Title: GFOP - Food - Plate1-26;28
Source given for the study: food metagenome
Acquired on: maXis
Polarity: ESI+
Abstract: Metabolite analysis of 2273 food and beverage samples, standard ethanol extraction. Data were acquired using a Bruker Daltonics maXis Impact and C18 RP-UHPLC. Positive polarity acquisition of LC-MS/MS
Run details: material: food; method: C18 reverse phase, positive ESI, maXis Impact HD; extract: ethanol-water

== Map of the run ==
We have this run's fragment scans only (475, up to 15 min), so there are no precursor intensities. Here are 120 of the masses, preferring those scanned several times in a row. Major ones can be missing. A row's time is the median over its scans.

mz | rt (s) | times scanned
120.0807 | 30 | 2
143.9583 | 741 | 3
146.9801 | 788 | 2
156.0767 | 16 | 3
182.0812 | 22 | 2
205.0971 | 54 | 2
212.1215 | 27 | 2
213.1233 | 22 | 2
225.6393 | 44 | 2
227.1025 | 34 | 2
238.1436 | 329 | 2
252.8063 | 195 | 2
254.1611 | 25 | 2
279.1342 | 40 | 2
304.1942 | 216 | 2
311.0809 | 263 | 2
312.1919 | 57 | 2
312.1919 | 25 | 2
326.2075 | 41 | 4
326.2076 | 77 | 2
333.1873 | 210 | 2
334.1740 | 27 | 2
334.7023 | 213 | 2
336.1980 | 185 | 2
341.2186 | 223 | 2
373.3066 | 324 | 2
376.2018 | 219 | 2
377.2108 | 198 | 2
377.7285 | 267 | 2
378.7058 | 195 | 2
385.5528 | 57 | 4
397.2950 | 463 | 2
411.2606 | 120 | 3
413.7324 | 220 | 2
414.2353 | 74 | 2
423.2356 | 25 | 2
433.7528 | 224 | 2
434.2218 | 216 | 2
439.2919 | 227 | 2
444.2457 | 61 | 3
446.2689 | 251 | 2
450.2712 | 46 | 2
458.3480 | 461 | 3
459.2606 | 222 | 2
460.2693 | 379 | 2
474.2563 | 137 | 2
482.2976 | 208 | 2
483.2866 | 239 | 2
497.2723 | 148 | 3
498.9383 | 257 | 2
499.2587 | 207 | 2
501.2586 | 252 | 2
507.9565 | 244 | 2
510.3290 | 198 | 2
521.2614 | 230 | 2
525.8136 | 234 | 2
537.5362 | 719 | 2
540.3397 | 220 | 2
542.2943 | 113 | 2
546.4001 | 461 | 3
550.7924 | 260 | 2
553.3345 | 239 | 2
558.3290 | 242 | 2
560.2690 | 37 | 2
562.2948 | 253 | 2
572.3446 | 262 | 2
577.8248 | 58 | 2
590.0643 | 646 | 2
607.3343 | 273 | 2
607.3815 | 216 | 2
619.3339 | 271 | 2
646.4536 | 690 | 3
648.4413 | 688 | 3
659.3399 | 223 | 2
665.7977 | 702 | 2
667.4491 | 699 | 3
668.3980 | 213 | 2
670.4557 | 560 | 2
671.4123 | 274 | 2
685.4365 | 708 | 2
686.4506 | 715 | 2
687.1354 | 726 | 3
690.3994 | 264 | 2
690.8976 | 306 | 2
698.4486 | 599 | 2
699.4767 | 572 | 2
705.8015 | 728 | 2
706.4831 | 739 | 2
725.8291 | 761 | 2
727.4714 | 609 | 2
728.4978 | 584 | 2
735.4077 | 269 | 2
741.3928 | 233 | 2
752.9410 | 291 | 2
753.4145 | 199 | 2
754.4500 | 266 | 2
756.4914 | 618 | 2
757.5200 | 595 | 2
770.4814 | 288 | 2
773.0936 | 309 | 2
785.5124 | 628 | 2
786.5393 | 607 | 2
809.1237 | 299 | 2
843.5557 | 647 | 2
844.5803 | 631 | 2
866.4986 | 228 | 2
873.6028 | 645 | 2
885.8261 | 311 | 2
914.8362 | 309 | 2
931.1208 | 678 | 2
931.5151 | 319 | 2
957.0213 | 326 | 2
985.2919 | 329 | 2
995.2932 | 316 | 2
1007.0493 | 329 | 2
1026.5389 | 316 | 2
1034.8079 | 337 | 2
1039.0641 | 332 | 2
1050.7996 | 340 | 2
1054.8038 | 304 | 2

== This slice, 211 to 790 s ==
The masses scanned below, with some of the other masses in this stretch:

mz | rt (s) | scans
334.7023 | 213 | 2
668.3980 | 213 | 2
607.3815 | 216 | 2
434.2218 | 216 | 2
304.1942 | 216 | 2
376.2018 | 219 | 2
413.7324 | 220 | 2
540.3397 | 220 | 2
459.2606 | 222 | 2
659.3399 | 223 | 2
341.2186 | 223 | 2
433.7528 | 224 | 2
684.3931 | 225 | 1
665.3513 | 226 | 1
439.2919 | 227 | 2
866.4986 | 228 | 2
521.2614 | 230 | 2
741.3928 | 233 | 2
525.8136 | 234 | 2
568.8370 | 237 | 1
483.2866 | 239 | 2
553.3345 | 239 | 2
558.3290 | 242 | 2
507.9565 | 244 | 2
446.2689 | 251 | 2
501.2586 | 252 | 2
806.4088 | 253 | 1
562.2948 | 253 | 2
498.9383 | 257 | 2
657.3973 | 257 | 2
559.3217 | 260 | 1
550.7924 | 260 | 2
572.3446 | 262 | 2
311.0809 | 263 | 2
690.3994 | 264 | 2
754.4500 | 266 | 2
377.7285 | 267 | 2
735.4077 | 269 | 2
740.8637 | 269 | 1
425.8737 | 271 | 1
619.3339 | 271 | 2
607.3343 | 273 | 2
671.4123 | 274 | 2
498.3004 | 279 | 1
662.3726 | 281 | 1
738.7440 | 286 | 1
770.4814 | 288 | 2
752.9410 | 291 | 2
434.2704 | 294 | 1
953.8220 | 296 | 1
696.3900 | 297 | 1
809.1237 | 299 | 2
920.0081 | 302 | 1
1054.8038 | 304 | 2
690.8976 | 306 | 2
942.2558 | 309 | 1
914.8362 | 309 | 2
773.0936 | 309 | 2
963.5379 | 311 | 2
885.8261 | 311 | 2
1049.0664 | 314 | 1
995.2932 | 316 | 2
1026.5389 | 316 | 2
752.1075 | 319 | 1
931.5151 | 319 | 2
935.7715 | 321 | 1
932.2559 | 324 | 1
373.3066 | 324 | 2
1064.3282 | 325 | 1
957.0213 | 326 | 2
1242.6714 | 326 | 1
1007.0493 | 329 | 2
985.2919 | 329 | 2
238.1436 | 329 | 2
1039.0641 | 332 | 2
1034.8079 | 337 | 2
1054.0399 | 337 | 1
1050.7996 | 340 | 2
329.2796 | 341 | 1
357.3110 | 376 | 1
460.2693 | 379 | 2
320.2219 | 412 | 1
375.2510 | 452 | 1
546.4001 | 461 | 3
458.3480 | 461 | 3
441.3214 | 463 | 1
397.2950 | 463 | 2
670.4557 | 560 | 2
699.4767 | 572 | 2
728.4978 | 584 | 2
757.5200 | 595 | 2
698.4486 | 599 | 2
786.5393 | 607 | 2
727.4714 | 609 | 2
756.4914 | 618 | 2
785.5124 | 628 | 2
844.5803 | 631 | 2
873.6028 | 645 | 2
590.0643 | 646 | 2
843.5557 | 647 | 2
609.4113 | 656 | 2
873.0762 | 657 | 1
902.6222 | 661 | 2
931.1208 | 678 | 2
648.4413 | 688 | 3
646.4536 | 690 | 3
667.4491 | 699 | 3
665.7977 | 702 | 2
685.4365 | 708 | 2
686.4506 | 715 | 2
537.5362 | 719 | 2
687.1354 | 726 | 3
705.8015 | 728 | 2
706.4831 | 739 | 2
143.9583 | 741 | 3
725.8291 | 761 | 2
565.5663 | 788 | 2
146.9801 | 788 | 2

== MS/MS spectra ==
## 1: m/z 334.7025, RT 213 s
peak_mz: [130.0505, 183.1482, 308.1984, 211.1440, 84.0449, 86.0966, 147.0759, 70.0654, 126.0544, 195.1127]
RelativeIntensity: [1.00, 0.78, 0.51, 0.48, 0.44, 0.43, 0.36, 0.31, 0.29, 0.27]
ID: Low-mass fragments fit 130.0505 C5H8NO3+, 86.0966 C5H12N+, 84.0449 C4H6NO+, 70.0654 C4H8N+. Commonly read as 86.0966 (leucine or isoleucine immonium), 84.0449 (glutamate or glutamine fragment), 70.0654 (proline immonium), though other structures fit.

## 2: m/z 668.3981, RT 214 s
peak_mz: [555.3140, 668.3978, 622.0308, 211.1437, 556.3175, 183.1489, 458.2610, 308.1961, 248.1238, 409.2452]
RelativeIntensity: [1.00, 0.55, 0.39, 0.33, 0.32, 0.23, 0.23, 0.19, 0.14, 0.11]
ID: Tentatively CCC(C)C(N)C(=O)N1CCCC1C(=O)N1CCCC1C(=O)NC(CC(C)C)C(=O)NC(C(=O)NC(CCC(N)=O)C(=O)O)C(C)O or a related isomer (C31H53N7O9, [M+H]+). Likely class: Polypeptides.
Structure candidates for C31H53N7O9 [M+H]+, most likely first:
CCC(C)C(N)C(=O)N1CCCC1C(=O)N1CCCC1C(=O)NC(CC(C)C)C(=O)NC(C(=O)NC(CCC(N)=O)C(=O)O)C(C)O: 41%
CCC(C)C(N)C(=O)N1CCCC1C(=O)N1CCCC1C(=O)NC(C(=O)NC(C(=O)NC(CCC(N)=O)C(=O)O)C(C)O)C(C)CC (in silico): 4%
not listed: 55%
Annotated peaks:
183.1489 = C10H19N2O+
211.1437 = C11H19N2O2+
248.1238 = C9H18N3O5+
308.1961 = C16H26N3O3+
409.2452 = C20H33N4O5+
458.2610 = C20H36N5O7+
555.3140 = C25H43N6O8+
668.3978 = C31H54N7O9+ (precursor)

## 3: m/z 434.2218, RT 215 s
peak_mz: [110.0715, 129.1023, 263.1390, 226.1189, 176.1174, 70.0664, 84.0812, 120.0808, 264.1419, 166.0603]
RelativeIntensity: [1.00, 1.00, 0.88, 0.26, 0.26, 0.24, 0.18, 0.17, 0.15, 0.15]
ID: Low-mass fragments fit 129.1023 C6H13N2O+, 120.0808 C8H10N+, 110.0715 C5H8N3+, 84.0812 C5H10N+. Commonly read as 120.0808 (phenylalanine immonium), 110.0715 (histidine immonium), 84.0812 (lysine or pipecolate immonium), though other structures fit.

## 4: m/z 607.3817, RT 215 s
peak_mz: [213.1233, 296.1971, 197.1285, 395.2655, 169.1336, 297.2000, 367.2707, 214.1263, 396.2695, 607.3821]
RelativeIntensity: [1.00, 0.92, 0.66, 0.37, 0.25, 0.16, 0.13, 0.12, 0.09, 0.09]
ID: Tentatively CC(C)C(NC(=O)C1CCCN1)C(=O)NC(C(=O)NC(C(=O)N1CCCC1C(=O)N1CCCC1C(=O)O)C(C)C)C(C)C or a related isomer (C30H50N6O7, [M+H]+).
Annotated peaks:
169.1336 = C9H17N2O+
197.1285 = C10H17N2O2+
213.1233 = C10H17N2O3+
296.1971 = C15H26N3O3+
367.2707 = C19H35N4O3+
395.2655 = C20H35N4O4+
607.3821 = C30H51N6O7+ (precursor)

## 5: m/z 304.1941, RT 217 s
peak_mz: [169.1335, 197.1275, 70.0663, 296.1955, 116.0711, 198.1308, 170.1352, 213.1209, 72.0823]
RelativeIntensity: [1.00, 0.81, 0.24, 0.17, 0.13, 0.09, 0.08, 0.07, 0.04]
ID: Low-mass fragments fit 116.0711 C5H10NO2+.

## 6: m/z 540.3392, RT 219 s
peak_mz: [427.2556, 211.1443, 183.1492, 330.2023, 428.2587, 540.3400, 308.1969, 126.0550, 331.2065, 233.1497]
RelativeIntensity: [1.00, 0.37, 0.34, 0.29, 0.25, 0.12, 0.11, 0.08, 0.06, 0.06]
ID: Likely formula C26H45N5O7 ([M+H]+, ion C26H46N5O7+).
Structure candidates for C26H45N5O7 [M+H]+, most likely first:
CCC(C)C(N)C(=O)N1CCCC1C(=O)N1CCCC1C(=O)NC(CC(C)C)C(=O)NC(C(=O)O)C(C)O: 46%
CCC(C)C(N)C(=O)N1CCCC1C(=O)N1CCCC1C(=O)NC(C(=O)NC(C(=O)O)C(C)O)C(C)CC (in silico): 4%
CC(C)CC(N)C(=O)N1CCCC1C(=O)N1CCCC1C(=O)NC(CC(C)C)C(=O)NC(C(=O)O)C(C)O (in silico): 3%
not listed: 47%
Annotated peaks:
126.0550 = C6H8NO2+
183.1492 = C10H19N2O+
211.1443 = C11H19N2O2+
233.1497 = C10H21N2O4+
308.1969 = C16H26N3O3+
330.2023 = C15H28N3O5+
427.2556 = C20H35N4O6+
540.3400 = C26H46N5O7+ (precursor)

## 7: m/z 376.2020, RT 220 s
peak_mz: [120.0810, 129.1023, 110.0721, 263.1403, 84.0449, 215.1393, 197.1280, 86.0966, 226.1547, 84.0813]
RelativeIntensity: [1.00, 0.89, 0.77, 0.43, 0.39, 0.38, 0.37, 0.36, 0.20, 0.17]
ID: Low-mass fragments fit 129.1023 C6H13N2O+, 120.0810 C8H10N+, 86.0966 C5H12N+, 84.0813 C5H10N+, 84.0449 C4H6NO+. Commonly read as 120.0810 (phenylalanine immonium), 86.0966 (leucine or isoleucine immonium), 84.0813 (lysine or pipecolate immonium), though other structures fit.

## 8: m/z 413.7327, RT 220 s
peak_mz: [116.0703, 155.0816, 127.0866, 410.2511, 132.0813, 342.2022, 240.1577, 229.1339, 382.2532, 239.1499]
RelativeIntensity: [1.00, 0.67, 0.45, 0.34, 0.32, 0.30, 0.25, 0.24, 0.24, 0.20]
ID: Low-mass fragments fit 155.0816 C7H11N2O2+, 132.0813 C9H10N+, 127.0866 C6H11N2O+, 116.0703 C5H10NO2+.

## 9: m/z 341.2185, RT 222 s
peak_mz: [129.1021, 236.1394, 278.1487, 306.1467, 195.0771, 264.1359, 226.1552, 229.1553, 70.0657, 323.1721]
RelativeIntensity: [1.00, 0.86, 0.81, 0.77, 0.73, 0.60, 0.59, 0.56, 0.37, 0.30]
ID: Likely formula C16H28N4O4 ([M+H]+, ion C16H29N4O4+).
Annotated peaks:
70.0657 = C4H8N+
129.1021 = C6H13N2O+
195.0771 = C9H11N2O3+
226.1552 = C11H20N3O2+
229.1553 = C11H21N2O3+
236.1394 = C12H18N3O2+

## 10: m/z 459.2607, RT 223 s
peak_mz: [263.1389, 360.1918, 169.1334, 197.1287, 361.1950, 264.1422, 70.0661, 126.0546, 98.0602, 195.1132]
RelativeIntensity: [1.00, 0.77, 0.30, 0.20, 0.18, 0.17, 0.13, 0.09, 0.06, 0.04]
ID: Likely formula C24H34N4O5 ([M+H]+, ion C24H35N4O5+). Likely class: Polypeptides.
Structure candidates for C24H34N4O5 [M+H]+, most likely first:
CC(C)C(N)C(=O)N1CCCC1C(=O)N1CCCC1C(=O)NC(Cc1ccccc1)C(=O)O (in silico): 22%
not listed: 78%
Annotated peaks:
70.0661 = C4H8N+
98.0602 = C5H8NO+
126.0546 = C6H8NO2+
169.1334 = C9H17N2O+
195.1132 = C10H15N2O2+
197.1287 = C10H17N2O2+
263.1389 = C14H19N2O3+
360.1918 = C19H26N3O4+ (C5H9NO lost)

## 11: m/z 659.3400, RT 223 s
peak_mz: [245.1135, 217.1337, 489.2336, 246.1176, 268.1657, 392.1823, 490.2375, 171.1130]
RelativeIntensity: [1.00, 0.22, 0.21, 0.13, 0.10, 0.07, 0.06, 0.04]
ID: Likely CC(NC(=O)C(N)C(C)C)C(=O)N1CCCC1C(=O)NC(Cc1ccccc1)C(=O)N1CCCC1C(=O)NC(CCC(=O)O)C(=O)O or a close isomer (C32H46N6O9, [M+H]+).
Annotated peaks:
171.1130 = C8H15N2O2+
217.1337 = C13H17N2O+
245.1135 = C10H17N2O5+
268.1657 = C13H22N3O3+
392.1823 = C19H26N3O6+
489.2336 = C24H33N4O7+

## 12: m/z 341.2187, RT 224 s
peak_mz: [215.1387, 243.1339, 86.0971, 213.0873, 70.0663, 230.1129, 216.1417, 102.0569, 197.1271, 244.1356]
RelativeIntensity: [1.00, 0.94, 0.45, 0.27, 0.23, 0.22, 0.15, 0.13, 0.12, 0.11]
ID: Tentative composition C16H29N4O4+.
Annotated peaks:
86.0971 = C5H12N+
213.0873 = C9H13N2O4+
215.1387 = C10H19N2O3+
230.1129 = C9H16N3O4+
243.1339 = C11H19N2O4+ (C5H10N2 lost)

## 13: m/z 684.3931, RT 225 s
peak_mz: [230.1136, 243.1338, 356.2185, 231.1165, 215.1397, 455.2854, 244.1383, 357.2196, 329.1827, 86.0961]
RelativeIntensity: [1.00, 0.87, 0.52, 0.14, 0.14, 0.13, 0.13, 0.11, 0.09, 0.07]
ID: Likely formula C31H53N7O10 ([M+H]+, ion C31H54N7O10+).
Annotated peaks:
86.0961 = C5H12N+
215.1397 = C10H19N2O3+
230.1136 = C9H16N3O4+
243.1338 = C11H19N2O4+
329.1827 = C14H25N4O5+

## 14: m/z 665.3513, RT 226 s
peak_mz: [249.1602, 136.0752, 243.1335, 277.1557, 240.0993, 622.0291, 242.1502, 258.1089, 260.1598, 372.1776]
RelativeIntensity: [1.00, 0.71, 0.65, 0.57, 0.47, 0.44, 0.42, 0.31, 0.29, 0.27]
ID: Likely formula C31H48N6O10 ([M+H]+, ion C31H49N6O10+).
Structure candidates for C31H48N6O10 [M+H]+, most likely first:
CC(C)CC(NC(=O)C(CCC(N)=O)NC(=O)C(CCC(=O)O)NC(=O)C(CC(C)C)NC(=O)C(N)Cc1ccc(O)cc1)C(=O)O (in silico): 7%
CCC(C)C(NC(=O)C(CCC(N)=O)NC(=O)C(CCC(=O)O)NC(=O)C(CC(C)C)NC(=O)C(N)Cc1ccc(O)cc1)C(=O)O (in silico): 4%
CCC(C)C(NC(=O)C(N)Cc1ccc(O)cc1)C(=O)NC(CCC(=O)O)C(=O)NC(CCC(N)=O)C(=O)NC(CC(C)C)C(=O)O (in silico): 3%
not listed: 86%
Annotated peaks:
136.0752 = C8H10NO+
240.0993 = C12H16O5+•
242.1502 = C11H20N3O3+
243.1335 = C11H19N2O4+
249.1602 = C14H21N2O2+
258.1089 = C10H16N3O5+
260.1598 = C11H22N3O4+
277.1557 = C15H21N2O3+
372.1776 = C16H26N3O7+

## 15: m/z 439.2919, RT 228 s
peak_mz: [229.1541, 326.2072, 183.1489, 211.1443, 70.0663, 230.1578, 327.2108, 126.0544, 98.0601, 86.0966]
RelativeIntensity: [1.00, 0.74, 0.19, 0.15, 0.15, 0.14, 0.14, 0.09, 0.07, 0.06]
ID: Likely formula C22H38N4O5 ([M+H]+, ion C22H39N4O5+). Likely class: Polypeptides.
Structure candidates for C22H38N4O5 [M+H]+, most likely first:
CC(C)CC(N)C(=O)N1CCCC1C(=O)N1CCCC1C(=O)NC(CC(C)C)C(=O)O: 9%
CCC(C)C(N)C(=O)N1CCCC1C(=O)N1CCCC1C(=O)NC(CC(C)C)C(=O)O (in silico): 7%
CCC(C)C(NC(=O)C1CCCN1C(=O)C1CCCN1C(=O)C(N)CC(C)C)C(=O)O (in silico): 4%
CCC(C)C(N)C(=O)N1CCCC1C(=O)N1CCCC1C(=O)NC(C(=O)O)C(C)CC (in silico): 4%
not listed: 76%
Annotated peaks:
86.0966 = C5H12N+
98.0601 = C5H8NO+
126.0544 = C6H8NO2+
183.1489 = C10H19N2O+
211.1443 = C11H19N2O2+
229.1541 = C11H21N2O3+
326.2072 = C16H28N3O4+

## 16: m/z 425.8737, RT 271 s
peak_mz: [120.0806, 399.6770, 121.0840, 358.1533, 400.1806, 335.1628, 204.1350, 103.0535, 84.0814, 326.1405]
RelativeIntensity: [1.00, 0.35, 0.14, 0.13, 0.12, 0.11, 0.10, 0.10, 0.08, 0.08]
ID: Low-mass fragments fit 120.0806 C8H10N+, 84.0814 C5H10N+. Commonly read as 120.0806 (phenylalanine immonium), though other structures fit.

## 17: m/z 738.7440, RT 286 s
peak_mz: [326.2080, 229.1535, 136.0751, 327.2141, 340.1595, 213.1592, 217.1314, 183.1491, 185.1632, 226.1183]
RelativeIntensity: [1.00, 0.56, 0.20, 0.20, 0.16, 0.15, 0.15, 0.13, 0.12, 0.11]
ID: Not annotated.

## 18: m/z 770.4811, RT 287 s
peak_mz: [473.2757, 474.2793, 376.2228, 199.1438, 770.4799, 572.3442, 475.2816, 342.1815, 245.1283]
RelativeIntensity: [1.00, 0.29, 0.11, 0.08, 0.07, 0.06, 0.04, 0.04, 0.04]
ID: Likely formula C40H63N7O8 ([M+H]+, ion C40H64N7O8+).
Structure candidates for C40H63N7O8 [M+H]+, most likely first:
CC(C)CC(NC(=O)C(Cc1ccccc1)NC(=O)C1CCCN1C(=O)C1CCCN1C(=O)C(NC(=O)C(NC(=O)C(N)C(C)C)C(C)C)C(C)C)C(=O)O (in silico): 15%
not listed: 85%
Annotated peaks:
199.1438 = C10H19N2O2+
245.1283 = C14H17N2O2+
342.1815 = C19H24N3O3+
376.2228 = C20H30N3O4+
473.2757 = C25H37N4O5+
572.3442 = C30H46N5O6+
770.4799 = C40H64N7O8+ (precursor)

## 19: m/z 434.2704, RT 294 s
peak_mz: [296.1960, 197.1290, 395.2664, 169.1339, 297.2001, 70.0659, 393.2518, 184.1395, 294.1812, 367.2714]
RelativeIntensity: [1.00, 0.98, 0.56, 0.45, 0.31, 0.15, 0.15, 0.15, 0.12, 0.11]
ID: Low-mass fragments fit 169.1339 C9H17N2O+.

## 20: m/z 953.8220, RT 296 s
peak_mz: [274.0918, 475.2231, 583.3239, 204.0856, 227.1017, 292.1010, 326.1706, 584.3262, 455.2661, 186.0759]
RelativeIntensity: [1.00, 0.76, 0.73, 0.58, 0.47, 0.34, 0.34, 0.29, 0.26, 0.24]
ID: No annotation.

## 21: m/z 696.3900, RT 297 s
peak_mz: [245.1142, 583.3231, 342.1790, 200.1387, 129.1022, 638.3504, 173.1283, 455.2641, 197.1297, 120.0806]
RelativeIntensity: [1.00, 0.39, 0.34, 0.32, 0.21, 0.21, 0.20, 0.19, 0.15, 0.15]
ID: Low-mass fragments fit 173.1283 C8H17N2O2+, 129.1022 C6H13N2O+, 120.0806 C8H10N+.

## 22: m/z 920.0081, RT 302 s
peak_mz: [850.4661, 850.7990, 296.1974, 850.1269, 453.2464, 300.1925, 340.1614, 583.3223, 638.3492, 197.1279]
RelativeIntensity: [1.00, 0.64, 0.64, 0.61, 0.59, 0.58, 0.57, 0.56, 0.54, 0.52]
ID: Unknown.

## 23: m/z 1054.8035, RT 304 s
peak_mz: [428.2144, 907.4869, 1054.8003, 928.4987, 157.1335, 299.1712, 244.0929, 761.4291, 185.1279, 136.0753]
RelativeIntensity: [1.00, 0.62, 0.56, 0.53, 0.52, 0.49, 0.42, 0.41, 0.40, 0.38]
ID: Low-mass fragments fit 157.1335 C8H17N2O+.

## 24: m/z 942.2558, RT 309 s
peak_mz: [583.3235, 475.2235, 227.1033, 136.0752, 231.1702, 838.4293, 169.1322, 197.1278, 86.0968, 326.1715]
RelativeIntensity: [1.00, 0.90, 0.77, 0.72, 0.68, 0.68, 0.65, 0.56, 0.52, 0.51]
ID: Low-mass fragments fit 86.0968 C5H12N+. Commonly read as 86.0968 (leucine or isoleucine immonium), though other structures fit.

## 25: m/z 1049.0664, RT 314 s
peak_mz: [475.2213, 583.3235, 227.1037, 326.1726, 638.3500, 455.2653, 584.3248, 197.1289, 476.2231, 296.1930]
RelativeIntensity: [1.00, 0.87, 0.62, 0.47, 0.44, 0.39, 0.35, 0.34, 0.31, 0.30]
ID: No confident match or formula.

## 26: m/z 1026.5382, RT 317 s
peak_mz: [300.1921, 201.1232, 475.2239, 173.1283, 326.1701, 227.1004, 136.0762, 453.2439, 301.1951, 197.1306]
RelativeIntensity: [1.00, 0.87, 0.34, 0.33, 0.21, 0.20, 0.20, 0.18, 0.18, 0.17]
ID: Low-mass fragments fit 173.1283 C8H17N2O2+, 136.0762 C8H10NO+. Commonly read as 136.0762 (tyrosine immonium), though other structures fit.

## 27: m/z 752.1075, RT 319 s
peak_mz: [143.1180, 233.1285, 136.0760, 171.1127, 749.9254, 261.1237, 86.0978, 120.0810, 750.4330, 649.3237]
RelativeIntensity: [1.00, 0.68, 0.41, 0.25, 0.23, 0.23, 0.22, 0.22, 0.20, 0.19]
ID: Low-mass fragments fit 171.1127 C8H15N2O2+, 143.1180 C7H15N2O+, 136.0760 C8H10NO+, 120.0810 C8H10N+. Commonly read as 136.0760 (tyrosine immonium), 120.0810 (phenylalanine immonium), though other structures fit.

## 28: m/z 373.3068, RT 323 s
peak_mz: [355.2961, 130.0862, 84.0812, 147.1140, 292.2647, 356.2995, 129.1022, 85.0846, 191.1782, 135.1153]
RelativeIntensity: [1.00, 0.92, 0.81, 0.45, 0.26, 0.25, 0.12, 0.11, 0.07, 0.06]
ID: Likely formula C20H40N2O4 ([M+H]+, ion C20H41N2O4+).
Annotated peaks:
84.0812 = C5H10N+
129.1022 = C6H13N2O+
130.0862 = C6H12NO2+
292.2647 = C19H34NO+
355.2961 = C20H39N2O3+ (H2O lost)

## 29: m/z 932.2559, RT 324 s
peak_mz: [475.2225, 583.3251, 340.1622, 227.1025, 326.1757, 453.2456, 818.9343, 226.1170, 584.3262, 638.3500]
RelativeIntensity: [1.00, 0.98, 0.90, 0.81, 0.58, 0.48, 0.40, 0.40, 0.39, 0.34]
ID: Unassigned.

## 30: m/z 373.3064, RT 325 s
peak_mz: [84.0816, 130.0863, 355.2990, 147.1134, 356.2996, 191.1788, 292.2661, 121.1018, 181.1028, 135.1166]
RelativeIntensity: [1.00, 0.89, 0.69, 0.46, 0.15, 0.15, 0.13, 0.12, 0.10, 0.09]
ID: Low-mass fragments fit 147.1134 C6H15N2O2+, 135.1166 C10H15+, 130.0863 C6H12NO2+, 121.1018 C9H13+.

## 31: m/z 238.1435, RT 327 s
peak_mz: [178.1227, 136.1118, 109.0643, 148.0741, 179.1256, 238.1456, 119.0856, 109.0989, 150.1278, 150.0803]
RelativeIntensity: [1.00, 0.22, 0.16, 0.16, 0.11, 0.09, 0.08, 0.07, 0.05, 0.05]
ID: Likely formula C13H19NO3 ([M+H]+, ion C13H20NO3+).
Annotated peaks:
109.0643 = C7H9O+
119.0856 = C9H11+
136.1118 = C9H14N+
150.1278 = C10H16N+ (C3H4O3 lost)
178.1227 = C11H16NO+ (C2H4O2 lost)
238.1456 = C13H20NO3+ (precursor)

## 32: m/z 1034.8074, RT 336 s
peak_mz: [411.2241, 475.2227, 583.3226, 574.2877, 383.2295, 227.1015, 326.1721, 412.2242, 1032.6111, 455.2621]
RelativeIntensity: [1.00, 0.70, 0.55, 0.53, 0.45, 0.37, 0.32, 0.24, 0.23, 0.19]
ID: No annotation.

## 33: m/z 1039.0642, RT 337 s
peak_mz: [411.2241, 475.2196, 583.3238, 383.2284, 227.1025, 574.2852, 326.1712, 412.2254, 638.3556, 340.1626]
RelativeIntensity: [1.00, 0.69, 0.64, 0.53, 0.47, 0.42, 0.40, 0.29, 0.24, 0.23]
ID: No confident match or formula.

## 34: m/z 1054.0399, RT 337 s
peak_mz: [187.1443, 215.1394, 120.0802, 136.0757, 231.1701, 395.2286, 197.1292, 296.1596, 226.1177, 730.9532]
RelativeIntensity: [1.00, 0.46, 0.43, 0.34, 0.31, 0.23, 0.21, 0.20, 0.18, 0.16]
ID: Low-mass fragments fit 136.0757 C8H10NO+, 120.0802 C8H10N+. Commonly read as 136.0757 (tyrosine immonium), 120.0802 (phenylalanine immonium), though other structures fit.

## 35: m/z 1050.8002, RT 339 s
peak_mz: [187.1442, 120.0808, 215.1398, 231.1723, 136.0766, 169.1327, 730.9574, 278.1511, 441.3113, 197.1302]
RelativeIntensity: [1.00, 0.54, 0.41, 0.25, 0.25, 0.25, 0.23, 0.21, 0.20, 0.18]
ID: Low-mass fragments fit 120.0808 C8H10N+. Commonly read as 120.0808 (phenylalanine immonium), though other structures fit.

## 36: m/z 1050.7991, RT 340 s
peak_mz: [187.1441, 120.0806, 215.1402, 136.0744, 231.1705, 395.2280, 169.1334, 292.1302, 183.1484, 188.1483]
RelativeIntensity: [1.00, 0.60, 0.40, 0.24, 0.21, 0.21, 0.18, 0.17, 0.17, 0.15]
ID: Low-mass fragments fit 169.1334 C9H17N2O+, 120.0806 C8H10N+. Commonly read as 120.0806 (phenylalanine immonium), though other structures fit.

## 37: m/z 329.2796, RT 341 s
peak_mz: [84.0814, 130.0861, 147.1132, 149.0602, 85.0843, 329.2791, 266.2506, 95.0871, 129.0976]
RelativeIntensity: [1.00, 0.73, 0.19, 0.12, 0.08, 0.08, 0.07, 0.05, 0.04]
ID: Tentatively Lauroyl Lysine, CCCCCCCCCCCC(=O)NCCCCC(N)C(=O)O or a related isomer (C18H36N2O3, [M+H]+).
Annotated peaks:
84.0814 = C5H10N+
130.0861 = C6H12NO2+
147.1132 = C6H15N2O2+
149.0602 = C9H9O2+
329.2791 = C18H37N2O3+ (precursor)

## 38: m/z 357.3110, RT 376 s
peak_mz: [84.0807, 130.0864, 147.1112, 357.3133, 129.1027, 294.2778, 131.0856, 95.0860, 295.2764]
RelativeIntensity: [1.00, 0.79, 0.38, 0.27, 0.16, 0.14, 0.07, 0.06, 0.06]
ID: Likely formula C20H40N2O3 ([M+H]+, ion C20H41N2O3+).
Structure candidates for C20H40N2O3 [M+H]+, most likely first:
N6-myristoyl lysine, CCCCCCCCCCCCCC(=O)NCCCCC(N)C(=O)O: 13%
Lys-C14:0, CCCCCCCCCCCCCC(=O)NC(CCCCN)C(=O)O: 13%
not listed: 74%
Annotated peaks:
84.0807 = C5H10N+
95.0860 = C7H11+
129.1027 = C6H13N2O+
130.0864 = C6H12NO2+
131.0856 = C10H11+
357.3133 = C20H41N2O3+ (precursor)

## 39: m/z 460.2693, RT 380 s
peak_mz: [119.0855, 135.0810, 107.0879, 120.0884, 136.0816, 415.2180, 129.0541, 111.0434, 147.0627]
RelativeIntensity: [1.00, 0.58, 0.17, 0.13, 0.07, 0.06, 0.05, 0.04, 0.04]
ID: Tentative composition C26H38NO6+. A better scan would help confirm this.
Annotated peaks:
111.0434 = C6H7O2+
119.0855 = C9H11+
129.0541 = C6H9O3+
135.0810 = C9H11O+

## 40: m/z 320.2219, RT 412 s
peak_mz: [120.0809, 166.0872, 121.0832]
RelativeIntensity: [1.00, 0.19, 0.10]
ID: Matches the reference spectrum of Phe-C10:0. Formula C19H29NO3, ion [M+H]+, structure CCCCCCCCCC(=O)NC(Cc1ccccc1)C(=O)O.
Annotated peaks:
120.0809 = C8H10N+ phenylalanine immonium
166.0872 = C9H12NO2+ from *NC(Cc1ccccc1)C(=O)O

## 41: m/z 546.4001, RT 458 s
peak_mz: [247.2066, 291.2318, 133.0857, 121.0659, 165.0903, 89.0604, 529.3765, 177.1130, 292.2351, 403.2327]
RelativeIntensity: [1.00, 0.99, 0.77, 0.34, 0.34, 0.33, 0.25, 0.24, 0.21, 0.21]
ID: Tentatively CCCCCCCCCc1ccc(OCCOCCOCCOCCOCCOCCOCCO)cc1 or a related isomer (C29H52O8, [M+NH4]+).
Structure candidates for C29H52O8 [M+NH4]+, most likely first:
CCCCCCCCCc1ccc(OCCOCCOCCOCCOCCOCCOCCO)cc1: 22%
CCCCCCC(C)(C)c1ccc(OCCOCCOCCOCCOCCOCCOCCO)cc1: 18%
not listed: 60%
Annotated peaks:
165.0903 = C10H13O2+
247.2066 = C17H27O+
291.2318 = C19H31O2+
403.2327 = C20H35O8+

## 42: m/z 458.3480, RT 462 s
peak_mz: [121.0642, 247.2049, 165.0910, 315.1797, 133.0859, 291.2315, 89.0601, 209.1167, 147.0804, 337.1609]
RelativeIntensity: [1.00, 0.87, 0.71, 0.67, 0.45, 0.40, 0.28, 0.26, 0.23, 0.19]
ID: Tentatively CCCCCCC(C)(C)c1ccc(OCCOCCOCCOCCOCCO)cc1 or a related isomer (C25H44O6, [M+NH4]+).
Structure candidates for C25H44O6 [M+NH4]+, most likely first:
CCCCCCC(C)(C)c1ccc(OCCOCCOCCOCCOCCO)cc1: 43%
CCCCCCCCCc1ccc(OCCOCCOCCOCCOCCO)cc1: 11%
CCCCCC(C)(CC)c1ccc(OCCOCCOCCOCCOCCO)cc1: 4%
CCC(C)CCC(CC)c1ccc(OCCOCCOCCOCCOCCO)cc1: 4%
not listed: 38%
Annotated peaks:
121.0642 = C8H9O+
147.0804 = C10H11O+
165.0910 = C10H13O2+
209.1167 = C12H17O3+
247.2049 = C17H27O+
315.1797 = C16H27O6+

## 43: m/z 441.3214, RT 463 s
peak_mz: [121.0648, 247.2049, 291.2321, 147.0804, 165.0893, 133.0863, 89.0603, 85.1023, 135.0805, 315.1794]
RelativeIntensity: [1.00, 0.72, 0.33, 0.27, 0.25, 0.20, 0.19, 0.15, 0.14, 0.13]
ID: Appears at about the same time as scan 42, and together they fit one molecule, C25H44O6, as [M+NH4]+ there and [M+H]+ here. Going by this scan only: Tentatively CCCCCCCCCc1ccc(OCCOCCOCCOCCOCCO)cc1 or a related isomer (C25H44O6, [M+H]+).
Structure candidates for C25H44O6 [M+H]+, most likely first:
CCCCCCCCCc1ccc(OCCOCCOCCOCCOCCO)cc1: 21%
CCCCCCC(C)(C)c1ccc(OCCOCCOCCOCCOCCO)cc1: 9%
CCC(C)CCC(CC)c1ccc(OCCOCCOCCOCCOCCO)cc1: 4%
not listed: 66%
Annotated peaks:
121.0648 = C8H9O+
135.0805 = C9H11O+
147.0804 = C10H11O+
247.2049 = C17H27O+
291.2321 = C19H31O2+
315.1794 = C16H27O6+

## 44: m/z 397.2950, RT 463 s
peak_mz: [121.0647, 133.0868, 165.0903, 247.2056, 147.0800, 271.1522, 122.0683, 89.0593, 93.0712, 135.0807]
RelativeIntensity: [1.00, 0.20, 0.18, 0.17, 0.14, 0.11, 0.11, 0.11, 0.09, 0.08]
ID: Tentative formulas, best first: C23H41O5+, score 0.61. Top candidate: [M+H]+ of C23H40O5. Under C23H41O5+: fragment formulas: 247.2056 C17H27O+, 165.0903 C10H13O2+, 147.0800 C10H11O+, 135.0807 C9H11O+, 121.0647 C8H9O+.

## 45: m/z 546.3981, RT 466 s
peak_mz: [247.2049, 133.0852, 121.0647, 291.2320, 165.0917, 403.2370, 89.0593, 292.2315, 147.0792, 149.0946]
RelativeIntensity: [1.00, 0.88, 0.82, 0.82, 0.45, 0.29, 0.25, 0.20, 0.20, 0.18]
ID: Tentatively CCCCCCCCCc1ccc(OCCOCCOCCOCCOCCOCCOCCO)cc1 or a related isomer (C29H52O8, [M+NH4]+). Likely class: Benzene and substituted derivatives.
Structure candidates for C29H52O8 [M+NH4]+, most likely first:
CCCCCCCCCc1ccc(OCCOCCOCCOCCOCCOCCOCCO)cc1: 22%
CCCCCCC(C)(C)c1ccc(OCCOCCOCCOCCOCCOCCOCCO)cc1: 18%
not listed: 60%
Annotated peaks:
121.0647 = C8H9O+
165.0917 = C10H13O2+
247.2049 = C17H27O+
291.2320 = C19H31O2+

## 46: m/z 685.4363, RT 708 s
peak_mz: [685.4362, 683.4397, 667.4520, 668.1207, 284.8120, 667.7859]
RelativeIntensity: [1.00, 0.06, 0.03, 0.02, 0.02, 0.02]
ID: Tentative composition C42H63NaO4P+. This ion alone may not settle the call.

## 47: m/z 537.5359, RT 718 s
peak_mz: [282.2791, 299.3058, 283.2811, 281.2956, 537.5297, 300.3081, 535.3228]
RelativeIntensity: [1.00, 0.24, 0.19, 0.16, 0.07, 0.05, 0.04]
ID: Tentatively N-[2-(hexadecanoylamino)ethyl]hexadecanamide, CCCCCCCCCCCCCCCC(=O)NCCNC(=O)CCCCCCCCCCCCCCC or a related isomer (C34H68N2O2, [M+H]+).
Annotated peaks:
281.2956 = C18H37N2+
282.2791 = C18H36NO+
299.3058 = C18H39N2O+
537.5297 = C34H69N2O2+ (precursor)

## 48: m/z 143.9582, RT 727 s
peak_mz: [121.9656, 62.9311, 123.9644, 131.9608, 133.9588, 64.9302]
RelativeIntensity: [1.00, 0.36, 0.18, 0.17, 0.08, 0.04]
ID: Reads as inorganic or metal-containing ion.

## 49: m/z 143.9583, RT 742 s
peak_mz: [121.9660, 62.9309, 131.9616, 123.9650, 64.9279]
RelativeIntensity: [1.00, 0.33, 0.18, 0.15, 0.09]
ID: Reads as inorganic or metal-containing ion.

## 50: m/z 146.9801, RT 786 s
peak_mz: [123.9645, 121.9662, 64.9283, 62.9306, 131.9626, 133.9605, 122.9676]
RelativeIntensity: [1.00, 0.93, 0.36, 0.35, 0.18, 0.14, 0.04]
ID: Reads as inorganic or metal-containing ion.

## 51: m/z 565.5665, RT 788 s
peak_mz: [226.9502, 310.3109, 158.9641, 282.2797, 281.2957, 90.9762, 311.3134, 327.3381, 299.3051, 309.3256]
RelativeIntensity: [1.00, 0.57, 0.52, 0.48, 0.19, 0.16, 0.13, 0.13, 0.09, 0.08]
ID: Tentative composition C36H73N2O2+. This spectrum alone may not be enough to confirm it. Much of the strong signal is not assigned to this ion.

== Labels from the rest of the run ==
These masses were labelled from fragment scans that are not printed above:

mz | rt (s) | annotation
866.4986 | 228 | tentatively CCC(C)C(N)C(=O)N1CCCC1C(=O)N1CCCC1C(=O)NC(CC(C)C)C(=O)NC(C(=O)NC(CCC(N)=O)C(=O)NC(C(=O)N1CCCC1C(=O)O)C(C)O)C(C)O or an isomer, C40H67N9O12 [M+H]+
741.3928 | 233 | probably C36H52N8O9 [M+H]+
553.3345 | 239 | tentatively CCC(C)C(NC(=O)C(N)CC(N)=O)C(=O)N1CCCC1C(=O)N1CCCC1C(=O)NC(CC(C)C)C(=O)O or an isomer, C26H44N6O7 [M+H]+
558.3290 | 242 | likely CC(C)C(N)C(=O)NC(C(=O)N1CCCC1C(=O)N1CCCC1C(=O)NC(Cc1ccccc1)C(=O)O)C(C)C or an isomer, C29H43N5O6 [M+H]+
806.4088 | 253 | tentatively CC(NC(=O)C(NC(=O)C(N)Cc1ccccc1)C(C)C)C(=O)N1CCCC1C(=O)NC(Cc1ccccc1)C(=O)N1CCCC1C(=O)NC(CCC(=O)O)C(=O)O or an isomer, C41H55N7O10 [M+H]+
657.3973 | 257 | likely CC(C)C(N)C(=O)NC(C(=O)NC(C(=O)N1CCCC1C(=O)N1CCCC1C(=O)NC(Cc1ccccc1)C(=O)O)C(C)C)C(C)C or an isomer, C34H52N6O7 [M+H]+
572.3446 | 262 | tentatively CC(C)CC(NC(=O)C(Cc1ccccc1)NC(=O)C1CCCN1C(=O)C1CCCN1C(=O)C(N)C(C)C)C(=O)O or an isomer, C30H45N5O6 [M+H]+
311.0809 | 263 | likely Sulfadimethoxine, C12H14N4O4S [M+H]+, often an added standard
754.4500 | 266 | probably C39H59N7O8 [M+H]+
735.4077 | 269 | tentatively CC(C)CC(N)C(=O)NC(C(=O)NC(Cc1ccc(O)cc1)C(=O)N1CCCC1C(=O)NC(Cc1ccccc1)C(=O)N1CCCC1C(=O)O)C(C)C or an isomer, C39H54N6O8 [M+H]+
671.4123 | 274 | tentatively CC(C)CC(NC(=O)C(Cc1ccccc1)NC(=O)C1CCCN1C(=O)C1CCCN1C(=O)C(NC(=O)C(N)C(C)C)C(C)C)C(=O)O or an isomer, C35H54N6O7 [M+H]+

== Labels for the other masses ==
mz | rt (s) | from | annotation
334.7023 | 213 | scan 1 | unknown
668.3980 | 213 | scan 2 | tentatively CCC(C)C(N)C(=O)N1CCCC1C(=O)N1CCCC1C(=O)NC(CC(C)C)C(=O)NC(C(=O)NC(CCC(N)=O)C(=O)O)C(C)O or an isomer, C31H53N7O9 [M+H]+
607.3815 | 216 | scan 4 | tentatively CC(C)C(NC(=O)C1CCCN1)C(=O)NC(C(=O)NC(C(=O)N1CCCC1C(=O)N1CCCC1C(=O)O)C(C)C)C(C)C or an isomer, C30H50N6O7 [M+H]+
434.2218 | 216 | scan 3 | unknown
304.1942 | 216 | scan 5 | unknown
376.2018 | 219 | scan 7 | unknown
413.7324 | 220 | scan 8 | unknown
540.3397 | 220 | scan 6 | probably C26H45N5O7 [M+H]+
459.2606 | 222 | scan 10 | probably C24H34N4O5 [M+H]+
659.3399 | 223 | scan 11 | likely CC(NC(=O)C(N)C(C)C)C(=O)N1CCCC1C(=O)NC(Cc1ccccc1)C(=O)N1CCCC1C(=O)NC(CCC(=O)O)C(=O)O or an isomer, C32H46N6O9 [M+H]+
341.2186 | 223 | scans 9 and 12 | probably C16H28N4O4 [M+H]+
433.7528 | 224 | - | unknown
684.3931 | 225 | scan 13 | probably C31H53N7O10 [M+H]+
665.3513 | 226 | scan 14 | probably C31H48N6O10 [M+H]+
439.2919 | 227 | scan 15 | probably C22H38N4O5 [M+H]+
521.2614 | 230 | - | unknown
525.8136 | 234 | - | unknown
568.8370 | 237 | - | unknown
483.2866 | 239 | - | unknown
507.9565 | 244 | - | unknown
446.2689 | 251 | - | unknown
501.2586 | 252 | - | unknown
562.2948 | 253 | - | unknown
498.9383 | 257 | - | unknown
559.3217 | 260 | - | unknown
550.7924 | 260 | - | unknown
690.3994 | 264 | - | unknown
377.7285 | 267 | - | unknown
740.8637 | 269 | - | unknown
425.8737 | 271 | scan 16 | unknown
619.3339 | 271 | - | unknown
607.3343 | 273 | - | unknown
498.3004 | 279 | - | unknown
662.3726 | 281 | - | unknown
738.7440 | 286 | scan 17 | unknown
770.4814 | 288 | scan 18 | probably C40H63N7O8 [M+H]+
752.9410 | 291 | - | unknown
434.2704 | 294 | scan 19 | unknown
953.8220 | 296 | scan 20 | unknown
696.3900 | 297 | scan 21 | unknown
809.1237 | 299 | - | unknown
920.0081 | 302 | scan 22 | unknown
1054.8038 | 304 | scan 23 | unknown
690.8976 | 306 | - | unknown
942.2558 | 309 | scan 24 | unknown
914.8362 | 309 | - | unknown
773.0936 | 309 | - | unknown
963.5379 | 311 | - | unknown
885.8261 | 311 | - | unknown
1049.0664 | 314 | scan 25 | unknown
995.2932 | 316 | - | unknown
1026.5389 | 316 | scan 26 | unknown
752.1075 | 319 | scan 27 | unknown
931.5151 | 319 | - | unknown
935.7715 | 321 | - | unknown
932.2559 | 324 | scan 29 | unknown
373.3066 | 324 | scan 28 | probably C20H40N2O4 [M+H]+
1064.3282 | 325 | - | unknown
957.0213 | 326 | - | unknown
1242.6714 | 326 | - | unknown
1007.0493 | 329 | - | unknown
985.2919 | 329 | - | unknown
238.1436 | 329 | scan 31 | probably C13H19NO3 [M+H]+
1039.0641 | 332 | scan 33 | unknown
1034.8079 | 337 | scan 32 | unknown
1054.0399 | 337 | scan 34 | unknown
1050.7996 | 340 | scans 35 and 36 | unknown
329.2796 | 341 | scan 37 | tentatively Lauroyl Lysine or an isomer, C18H36N2O3 [M+H]+
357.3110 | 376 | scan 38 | probably C20H40N2O3 [M+H]+
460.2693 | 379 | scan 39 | tentatively C26H38NO6+
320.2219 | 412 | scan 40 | putatively Phe-C10:0, C19H29NO3 [M+H]+
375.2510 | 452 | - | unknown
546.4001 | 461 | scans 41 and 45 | tentatively CCCCCCCCCc1ccc(OCCOCCOCCOCCOCCOCCOCCO)cc1 or an isomer, C29H52O8 [M+NH4]+, usually a lab contaminant
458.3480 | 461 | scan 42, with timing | tentatively CCCCCCC(C)(C)c1ccc(OCCOCCOCCOCCOCCO)cc1 or an isomer, C25H44O6 [M+NH4]+, usually a lab contaminant, though it may just be [M+NH4]+ of the molecule that gives 441.3214 (tentatively CCCCCCCCCc1ccc(OCCOCCOCCOCCOCCO)cc1 or an isomer), usually a lab contaminant
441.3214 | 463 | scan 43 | tentatively CCCCCCCCCc1ccc(OCCOCCOCCOCCOCCO)cc1 or an isomer, C25H44O6 [M+H]+, usually a lab contaminant
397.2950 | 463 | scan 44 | unknown
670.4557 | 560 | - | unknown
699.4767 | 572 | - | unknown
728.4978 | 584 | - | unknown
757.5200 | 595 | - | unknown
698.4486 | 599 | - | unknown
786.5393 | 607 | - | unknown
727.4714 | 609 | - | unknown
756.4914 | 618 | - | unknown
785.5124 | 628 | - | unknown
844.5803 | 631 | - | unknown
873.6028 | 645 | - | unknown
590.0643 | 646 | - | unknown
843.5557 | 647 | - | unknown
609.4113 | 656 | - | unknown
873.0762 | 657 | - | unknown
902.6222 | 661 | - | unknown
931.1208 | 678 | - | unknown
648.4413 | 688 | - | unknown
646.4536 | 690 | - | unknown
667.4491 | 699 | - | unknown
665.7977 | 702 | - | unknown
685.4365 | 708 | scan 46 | tentatively C42H63NaO4P+
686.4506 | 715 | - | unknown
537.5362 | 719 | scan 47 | tentatively N-[2-(hexadecanoylamino)ethyl]hexadecanamide or an isomer, C34H68N2O2 [M+H]+, usually a lab contaminant
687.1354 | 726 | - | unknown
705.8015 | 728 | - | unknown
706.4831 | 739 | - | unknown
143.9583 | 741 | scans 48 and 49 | probably an inorganic or metal-containing ion
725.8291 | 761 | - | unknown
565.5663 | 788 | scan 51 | tentatively C36H73N2O2+ (the spectrum may be mixed)
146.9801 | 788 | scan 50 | probably an inorganic or metal-containing ion